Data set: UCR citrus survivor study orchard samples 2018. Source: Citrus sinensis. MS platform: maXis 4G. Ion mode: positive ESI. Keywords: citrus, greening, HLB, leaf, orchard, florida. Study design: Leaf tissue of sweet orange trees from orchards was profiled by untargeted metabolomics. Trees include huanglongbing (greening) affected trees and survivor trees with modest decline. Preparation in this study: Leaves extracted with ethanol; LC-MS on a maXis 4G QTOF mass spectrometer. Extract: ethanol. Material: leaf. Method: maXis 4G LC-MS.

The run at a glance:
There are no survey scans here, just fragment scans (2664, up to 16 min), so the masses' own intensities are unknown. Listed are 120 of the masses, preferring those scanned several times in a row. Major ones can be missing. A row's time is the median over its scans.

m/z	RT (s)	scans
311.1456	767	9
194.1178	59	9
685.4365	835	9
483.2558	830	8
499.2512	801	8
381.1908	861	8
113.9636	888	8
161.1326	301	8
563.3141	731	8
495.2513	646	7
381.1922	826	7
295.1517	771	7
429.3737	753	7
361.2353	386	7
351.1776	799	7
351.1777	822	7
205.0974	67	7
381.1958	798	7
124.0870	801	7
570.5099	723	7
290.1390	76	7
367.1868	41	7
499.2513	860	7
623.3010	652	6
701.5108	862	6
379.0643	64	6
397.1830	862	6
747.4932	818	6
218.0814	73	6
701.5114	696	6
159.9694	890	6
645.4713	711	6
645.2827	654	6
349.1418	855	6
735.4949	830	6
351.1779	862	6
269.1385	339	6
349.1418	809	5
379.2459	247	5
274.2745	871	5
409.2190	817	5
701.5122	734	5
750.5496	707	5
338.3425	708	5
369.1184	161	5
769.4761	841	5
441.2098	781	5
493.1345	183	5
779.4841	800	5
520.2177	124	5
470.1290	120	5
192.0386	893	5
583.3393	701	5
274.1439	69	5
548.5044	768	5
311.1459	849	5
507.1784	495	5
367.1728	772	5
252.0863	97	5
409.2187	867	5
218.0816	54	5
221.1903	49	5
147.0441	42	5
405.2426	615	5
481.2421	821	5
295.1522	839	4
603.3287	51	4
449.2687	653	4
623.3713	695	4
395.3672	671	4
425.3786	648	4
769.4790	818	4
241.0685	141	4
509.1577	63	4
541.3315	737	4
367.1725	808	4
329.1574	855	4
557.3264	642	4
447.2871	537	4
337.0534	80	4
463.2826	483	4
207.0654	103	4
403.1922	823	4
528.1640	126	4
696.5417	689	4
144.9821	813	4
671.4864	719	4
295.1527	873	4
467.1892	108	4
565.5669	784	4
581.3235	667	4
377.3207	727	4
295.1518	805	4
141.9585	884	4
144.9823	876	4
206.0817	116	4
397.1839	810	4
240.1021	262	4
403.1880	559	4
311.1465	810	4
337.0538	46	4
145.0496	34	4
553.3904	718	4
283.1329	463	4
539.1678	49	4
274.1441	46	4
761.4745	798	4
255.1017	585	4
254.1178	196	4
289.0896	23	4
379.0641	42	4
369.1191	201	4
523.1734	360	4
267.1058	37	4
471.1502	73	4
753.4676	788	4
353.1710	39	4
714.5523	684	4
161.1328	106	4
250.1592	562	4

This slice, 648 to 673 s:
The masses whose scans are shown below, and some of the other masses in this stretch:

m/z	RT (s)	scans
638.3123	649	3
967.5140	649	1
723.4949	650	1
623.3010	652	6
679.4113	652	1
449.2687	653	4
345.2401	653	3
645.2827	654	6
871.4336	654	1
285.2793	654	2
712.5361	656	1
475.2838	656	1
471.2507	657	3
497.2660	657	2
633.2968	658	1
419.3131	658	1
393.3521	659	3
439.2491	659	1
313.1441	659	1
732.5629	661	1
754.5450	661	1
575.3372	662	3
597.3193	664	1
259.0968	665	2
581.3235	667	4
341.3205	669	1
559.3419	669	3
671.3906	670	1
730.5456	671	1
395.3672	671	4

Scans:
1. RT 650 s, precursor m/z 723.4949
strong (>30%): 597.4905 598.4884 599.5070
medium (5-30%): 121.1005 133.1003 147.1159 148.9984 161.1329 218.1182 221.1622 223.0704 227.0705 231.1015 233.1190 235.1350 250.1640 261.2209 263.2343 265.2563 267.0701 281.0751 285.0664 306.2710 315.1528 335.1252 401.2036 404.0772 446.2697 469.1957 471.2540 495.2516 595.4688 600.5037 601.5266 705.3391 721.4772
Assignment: Tentative composition C41H72O8P+. A better scan would help confirm this.

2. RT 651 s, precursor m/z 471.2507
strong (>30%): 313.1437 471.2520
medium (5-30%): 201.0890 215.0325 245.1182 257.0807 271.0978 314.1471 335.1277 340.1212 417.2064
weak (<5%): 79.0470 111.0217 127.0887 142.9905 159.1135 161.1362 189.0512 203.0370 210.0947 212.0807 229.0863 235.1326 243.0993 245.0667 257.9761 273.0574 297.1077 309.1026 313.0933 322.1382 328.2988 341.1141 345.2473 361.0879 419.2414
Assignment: Tentative composition C29H36NaO4+. This ion alone may not settle the call.
Assigned peaks: m/z 189.0512 C9H10NaO3+; m/z 201.0890 C11H14NaO2+; m/z 229.0863 C14H13O3+; m/z 235.1326 C14H19O3+; m/z 243.0993 C13H16NaO3+; m/z 257.0807 C15H13O4+; m/z 313.1437 C19H21O4+; m/z 335.1277 C21H19O4+; m/z 341.1141 C21H18NaO3+; m/z 471.2520 C29H36NaO4+ (precursor)

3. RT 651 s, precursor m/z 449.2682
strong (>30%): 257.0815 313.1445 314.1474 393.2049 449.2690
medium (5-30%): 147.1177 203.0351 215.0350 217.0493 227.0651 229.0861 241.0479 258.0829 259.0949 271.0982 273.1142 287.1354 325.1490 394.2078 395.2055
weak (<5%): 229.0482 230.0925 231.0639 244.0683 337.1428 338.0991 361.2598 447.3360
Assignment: Tentative composition C29H37O4+. A better scan would help confirm this.
Assigned peaks: m/z 147.1177 C11H15+; m/z 217.0493 C12H9O4+; m/z 229.0861 C14H13O3+; m/z 257.0815 C15H13O4+; m/z 313.1445 C19H21O4+; m/z 337.1428 C21H21O4+; m/z 393.2049 C25H29O4+; m/z 449.2690 C29H37O4+ (precursor)

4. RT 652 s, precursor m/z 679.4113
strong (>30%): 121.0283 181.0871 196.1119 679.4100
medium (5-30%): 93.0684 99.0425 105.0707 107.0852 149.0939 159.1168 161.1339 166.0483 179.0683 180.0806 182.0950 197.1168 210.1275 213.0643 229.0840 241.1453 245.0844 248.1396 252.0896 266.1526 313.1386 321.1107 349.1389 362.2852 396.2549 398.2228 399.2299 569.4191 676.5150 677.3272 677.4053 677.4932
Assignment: By mass alone: 159.1168 C12H15+, 107.0852 C8H11+.

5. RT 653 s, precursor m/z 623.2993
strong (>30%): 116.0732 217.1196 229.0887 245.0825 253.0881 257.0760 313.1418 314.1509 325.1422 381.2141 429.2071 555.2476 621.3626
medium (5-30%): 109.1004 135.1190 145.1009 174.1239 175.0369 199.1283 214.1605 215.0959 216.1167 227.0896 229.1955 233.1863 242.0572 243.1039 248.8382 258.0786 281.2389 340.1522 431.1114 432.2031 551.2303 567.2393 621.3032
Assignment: Ion formula C39H43O7+; adduct and structure open. A better scan would help confirm this.

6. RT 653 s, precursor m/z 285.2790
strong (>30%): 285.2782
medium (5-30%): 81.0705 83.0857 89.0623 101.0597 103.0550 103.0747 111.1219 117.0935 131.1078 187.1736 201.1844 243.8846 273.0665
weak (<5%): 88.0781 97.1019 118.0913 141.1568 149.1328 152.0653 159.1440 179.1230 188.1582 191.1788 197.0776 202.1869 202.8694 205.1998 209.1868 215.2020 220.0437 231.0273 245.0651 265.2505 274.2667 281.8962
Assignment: By mass alone: 101.0597 C5H9O2+, 83.0857 C6H11+.

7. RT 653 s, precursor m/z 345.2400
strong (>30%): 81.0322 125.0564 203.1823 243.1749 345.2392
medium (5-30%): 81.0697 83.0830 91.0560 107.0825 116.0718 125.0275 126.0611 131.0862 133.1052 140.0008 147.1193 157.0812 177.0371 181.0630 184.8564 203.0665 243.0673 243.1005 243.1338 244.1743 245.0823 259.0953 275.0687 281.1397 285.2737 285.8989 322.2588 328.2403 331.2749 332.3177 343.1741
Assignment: Tentative composition C20H34NaO3+.

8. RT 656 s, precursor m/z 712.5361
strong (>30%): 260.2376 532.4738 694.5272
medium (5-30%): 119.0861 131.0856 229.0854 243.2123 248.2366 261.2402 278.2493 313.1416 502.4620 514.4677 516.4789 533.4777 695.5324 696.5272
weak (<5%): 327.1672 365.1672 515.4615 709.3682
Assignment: A weak lead: HexCer 34:3;O3, C40H73NO9, [M+H]+.
Assigned peaks: m/z 119.0861 C9H11+; m/z 131.0856 C10H11+; m/z 229.0854 C14H13O3+; m/z 248.2366 C17H30N+; m/z 260.2376 C18H30N+; m/z 502.4620 C33H60NO2+; m/z 515.4615 C38H59+; m/z 516.4789 C34H62NO2+; m/z 532.4738 C34H62NO3+; m/z 533.4777 C31H65O6+; m/z 694.5272 C40H72NO8+

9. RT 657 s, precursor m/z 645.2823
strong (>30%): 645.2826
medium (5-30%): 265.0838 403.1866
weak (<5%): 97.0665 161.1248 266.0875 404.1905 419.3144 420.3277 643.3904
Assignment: C39H42NaO7+; most likely C39H42O7 as [M+Na]+. No structure assigned. A better scan would help confirm this.
Assigned peaks: m/z 265.0838 C15H14NaO3+; m/z 403.1866 C24H28NaO4+; m/z 645.2826 C39H42NaO7+ (precursor)

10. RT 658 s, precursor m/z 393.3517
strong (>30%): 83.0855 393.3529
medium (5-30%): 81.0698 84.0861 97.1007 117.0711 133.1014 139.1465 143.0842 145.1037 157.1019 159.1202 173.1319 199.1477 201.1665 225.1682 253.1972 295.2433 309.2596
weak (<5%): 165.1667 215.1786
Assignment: Tentative composition C29H45+.
Chance of each structure for C29H48O2 [M+H-2H2O]+: 7alpha-Hydroxystigmasterol, CCC(C=CC(C)C1CCC2C3C(O)C=C4CC(O)CCC4(C)C3CCC12C)C(C)C: 24%; CCC(C=CC(C)C1CCC2C3CC=C4CC(O)CC(O)C4(C)C3CCC12C)C(C)C: 11%; CCC(C=CC(C)C1CCC2C3CC=C4CC(O)CCC4(C)C3(O)CCC12C)C(C)C: 3%; something else: 62%
Assigned peaks: m/z 81.0698 C6H9+; m/z 83.0855 C6H11+; m/z 97.1007 C7H13+; m/z 133.1014 C10H13+; m/z 157.1019 C12H13+; m/z 173.1319 C13H17+; m/z 199.1477 C15H19+; m/z 215.1786 C16H23+; m/z 393.3529 C29H45+ (precursor)

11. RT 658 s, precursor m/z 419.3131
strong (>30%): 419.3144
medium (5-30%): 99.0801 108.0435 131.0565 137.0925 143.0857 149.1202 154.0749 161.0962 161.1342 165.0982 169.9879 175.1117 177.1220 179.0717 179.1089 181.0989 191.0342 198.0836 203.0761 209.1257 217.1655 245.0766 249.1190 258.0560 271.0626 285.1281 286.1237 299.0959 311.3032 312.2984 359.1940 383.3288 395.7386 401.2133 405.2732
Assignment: By mass alone: 143.0857 C11H11+, 99.0801 C6H11O+.

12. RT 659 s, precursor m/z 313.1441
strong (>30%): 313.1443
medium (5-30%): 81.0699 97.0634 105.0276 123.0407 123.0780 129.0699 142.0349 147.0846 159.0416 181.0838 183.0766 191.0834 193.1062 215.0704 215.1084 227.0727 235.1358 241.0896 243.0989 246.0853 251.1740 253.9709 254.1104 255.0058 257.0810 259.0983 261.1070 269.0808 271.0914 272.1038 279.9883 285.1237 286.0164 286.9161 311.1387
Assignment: Ion formula C19H21O4+; adduct and structure open. A better scan would help confirm this.

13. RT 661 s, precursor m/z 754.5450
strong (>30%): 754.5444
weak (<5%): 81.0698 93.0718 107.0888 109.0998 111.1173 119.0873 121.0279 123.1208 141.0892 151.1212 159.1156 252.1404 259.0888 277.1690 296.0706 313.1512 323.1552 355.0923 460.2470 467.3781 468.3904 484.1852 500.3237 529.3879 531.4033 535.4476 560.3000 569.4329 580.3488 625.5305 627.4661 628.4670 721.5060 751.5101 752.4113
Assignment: Tentative composition C40H77NNaO10+. A better scan would help confirm this.

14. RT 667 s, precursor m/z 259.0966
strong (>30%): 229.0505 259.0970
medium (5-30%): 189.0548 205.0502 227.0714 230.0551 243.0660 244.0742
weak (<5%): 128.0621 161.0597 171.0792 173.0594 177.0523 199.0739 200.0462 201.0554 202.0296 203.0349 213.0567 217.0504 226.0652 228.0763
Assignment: C15H15O4+; most likely C15H14O4 as [M+H]+. No structure assigned.

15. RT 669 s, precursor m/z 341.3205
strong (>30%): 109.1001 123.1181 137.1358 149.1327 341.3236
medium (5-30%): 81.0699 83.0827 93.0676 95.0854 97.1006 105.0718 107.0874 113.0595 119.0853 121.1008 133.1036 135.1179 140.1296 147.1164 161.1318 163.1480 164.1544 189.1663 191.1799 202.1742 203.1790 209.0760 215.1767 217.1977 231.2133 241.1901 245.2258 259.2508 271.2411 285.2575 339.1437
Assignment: Losses from the precursor: C4H8 to 285.2575. By mass alone: 163.1480 C12H19+, 161.1318 C12H17+, 149.1327 C11H17+, 147.1164 C11H15+, 121.1008 C9H13+, 119.0853 C9H11+, 113.0595 C6H9O2+, 97.1006 C7H13+, 95.0854 C7H11+, 81.0699 C6H9+.

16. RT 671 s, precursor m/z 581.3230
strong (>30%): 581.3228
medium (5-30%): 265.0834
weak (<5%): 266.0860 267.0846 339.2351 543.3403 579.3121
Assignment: Tentative composition C36H46NaO5+.
Assigned peaks: m/z 265.0834 C15H14NaO3+; m/z 581.3228 C36H46NaO5+ (precursor)

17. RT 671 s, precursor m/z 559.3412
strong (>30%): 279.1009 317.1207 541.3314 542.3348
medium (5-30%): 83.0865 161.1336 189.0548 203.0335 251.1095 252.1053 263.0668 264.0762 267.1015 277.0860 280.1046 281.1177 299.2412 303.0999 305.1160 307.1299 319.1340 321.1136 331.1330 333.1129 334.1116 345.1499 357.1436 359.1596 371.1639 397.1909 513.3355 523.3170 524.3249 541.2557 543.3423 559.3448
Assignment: Losses from the precursor: H2O to 541.3314.

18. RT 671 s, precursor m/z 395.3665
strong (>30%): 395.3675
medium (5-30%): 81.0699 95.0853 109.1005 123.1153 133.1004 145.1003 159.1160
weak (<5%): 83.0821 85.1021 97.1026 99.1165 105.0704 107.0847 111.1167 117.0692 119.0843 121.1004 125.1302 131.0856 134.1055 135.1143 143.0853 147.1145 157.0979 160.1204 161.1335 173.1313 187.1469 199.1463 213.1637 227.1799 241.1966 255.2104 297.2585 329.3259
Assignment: Tentative composition C29H47+. Likely class: Steroids and steroid derivatives.
Chance of each structure: Ikshusterol, CCC(CCC(C)C1CCC2C3C(O)C=C4CC(O)CCC4(C)C3CCC12C)C(C)C as [M+H-2H2O]+: 19%; Stigmast-4-ene-3,6-diol, CCC(CCC(C)C1CCC2C3CC(O)C4=CC(O)CCC4(C)C3CCC12C)C(C)C as [M+H-2H2O]+: 4%; CCC(CCC(C)C1CCC2C3C=CC4=CC=CCC4(C)C3CCC12C)C(C)C as [M+H]+: 4%; something else: 73%
Assigned peaks: m/z 81.0699 C6H9+; m/z 85.1021 C6H13+; m/z 95.0853 C7H11+; m/z 99.1165 C7H15+; m/z 105.0704 C8H9+; m/z 107.0847 C8H11+; m/z 109.1005 C8H13+; m/z 111.1167 C8H15+; m/z 117.0692 C9H9+; m/z 121.1004 C9H13+; m/z 131.0856 C10H11+; m/z 133.1004 C10H13+; m/z 143.0853 C11H11+; m/z 145.1003 C11H13+; m/z 159.1160 C12H15+; m/z 213.1637 C16H21+; m/z 227.1799 C17H23+; m/z 255.2104 C19H27+; m/z 297.2585 C22H33+; m/z 395.3675 C29H47+ (precursor)

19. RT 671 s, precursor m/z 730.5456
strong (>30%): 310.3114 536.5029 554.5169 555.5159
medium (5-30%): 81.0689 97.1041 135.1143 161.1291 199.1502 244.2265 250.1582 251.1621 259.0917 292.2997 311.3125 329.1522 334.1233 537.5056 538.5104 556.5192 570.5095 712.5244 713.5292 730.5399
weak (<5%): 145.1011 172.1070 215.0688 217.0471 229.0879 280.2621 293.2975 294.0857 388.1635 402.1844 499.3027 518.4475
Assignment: Ion formula C40H76NO10+; adduct and structure open. Likely class: Sphingolipids.
Assigned peaks: m/z 81.0689 C6H9+; m/z 145.1011 C11H13+; m/z 244.2265 C14H30NO2+; m/z 250.1582 C18H20N+; m/z 292.2997 C20H38N+; m/z 310.3114 C20H40NO+; m/z 329.1522 C23H21O2+; m/z 536.5029 C34H66NO3+; m/z 570.5095 C34H68NO5+; m/z 730.5399 C40H76NO10+ (precursor)

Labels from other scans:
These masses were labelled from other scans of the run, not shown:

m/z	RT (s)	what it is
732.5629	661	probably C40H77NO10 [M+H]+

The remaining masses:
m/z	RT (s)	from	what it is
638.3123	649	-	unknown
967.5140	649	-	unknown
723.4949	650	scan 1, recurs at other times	tentatively C41H72O8P+ (perhaps background, or a peak's tail)
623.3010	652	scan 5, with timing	probably [M+H]+ of the molecule that gives 645.2827 (C39H42O7)
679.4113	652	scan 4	unknown
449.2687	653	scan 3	tentatively C29H37O4+
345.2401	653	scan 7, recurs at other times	tentatively C20H34NaO3+ (perhaps background, or a peak's tail)
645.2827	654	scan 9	probably C39H42O7 [M+Na]+
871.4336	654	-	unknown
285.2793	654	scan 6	unknown
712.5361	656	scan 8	tentatively HexCer 34:3;O3, C40H73NO9 [M+H]+
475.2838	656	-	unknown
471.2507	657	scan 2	tentatively C29H36NaO4+
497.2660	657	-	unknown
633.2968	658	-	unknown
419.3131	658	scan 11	unknown
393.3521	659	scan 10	tentatively C29H45+
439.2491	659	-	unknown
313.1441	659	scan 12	probably C19H21O4+
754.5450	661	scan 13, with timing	probably [M+Na]+ of the molecule that gives 732.5629 (C40H77NO10)
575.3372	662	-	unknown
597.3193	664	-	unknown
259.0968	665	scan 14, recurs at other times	probably C15H14O4 [M+H]+ (perhaps background, or a peak's tail)
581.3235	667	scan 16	tentatively C36H46NaO5+
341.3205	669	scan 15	unknown
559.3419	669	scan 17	unknown
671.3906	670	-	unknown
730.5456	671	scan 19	C40H76NO10+
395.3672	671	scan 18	tentatively C29H47+

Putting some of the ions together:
- At 654 s, 2 masses probably come from one molecule, C39H42O7: 645.2827 [M+Na]+ and 623.3010 [M+H]+.
- At 661 s, 2 masses probably come from one molecule, C40H77NO10: 732.5629 [M+H]+ and 754.5450 [M+Na]+.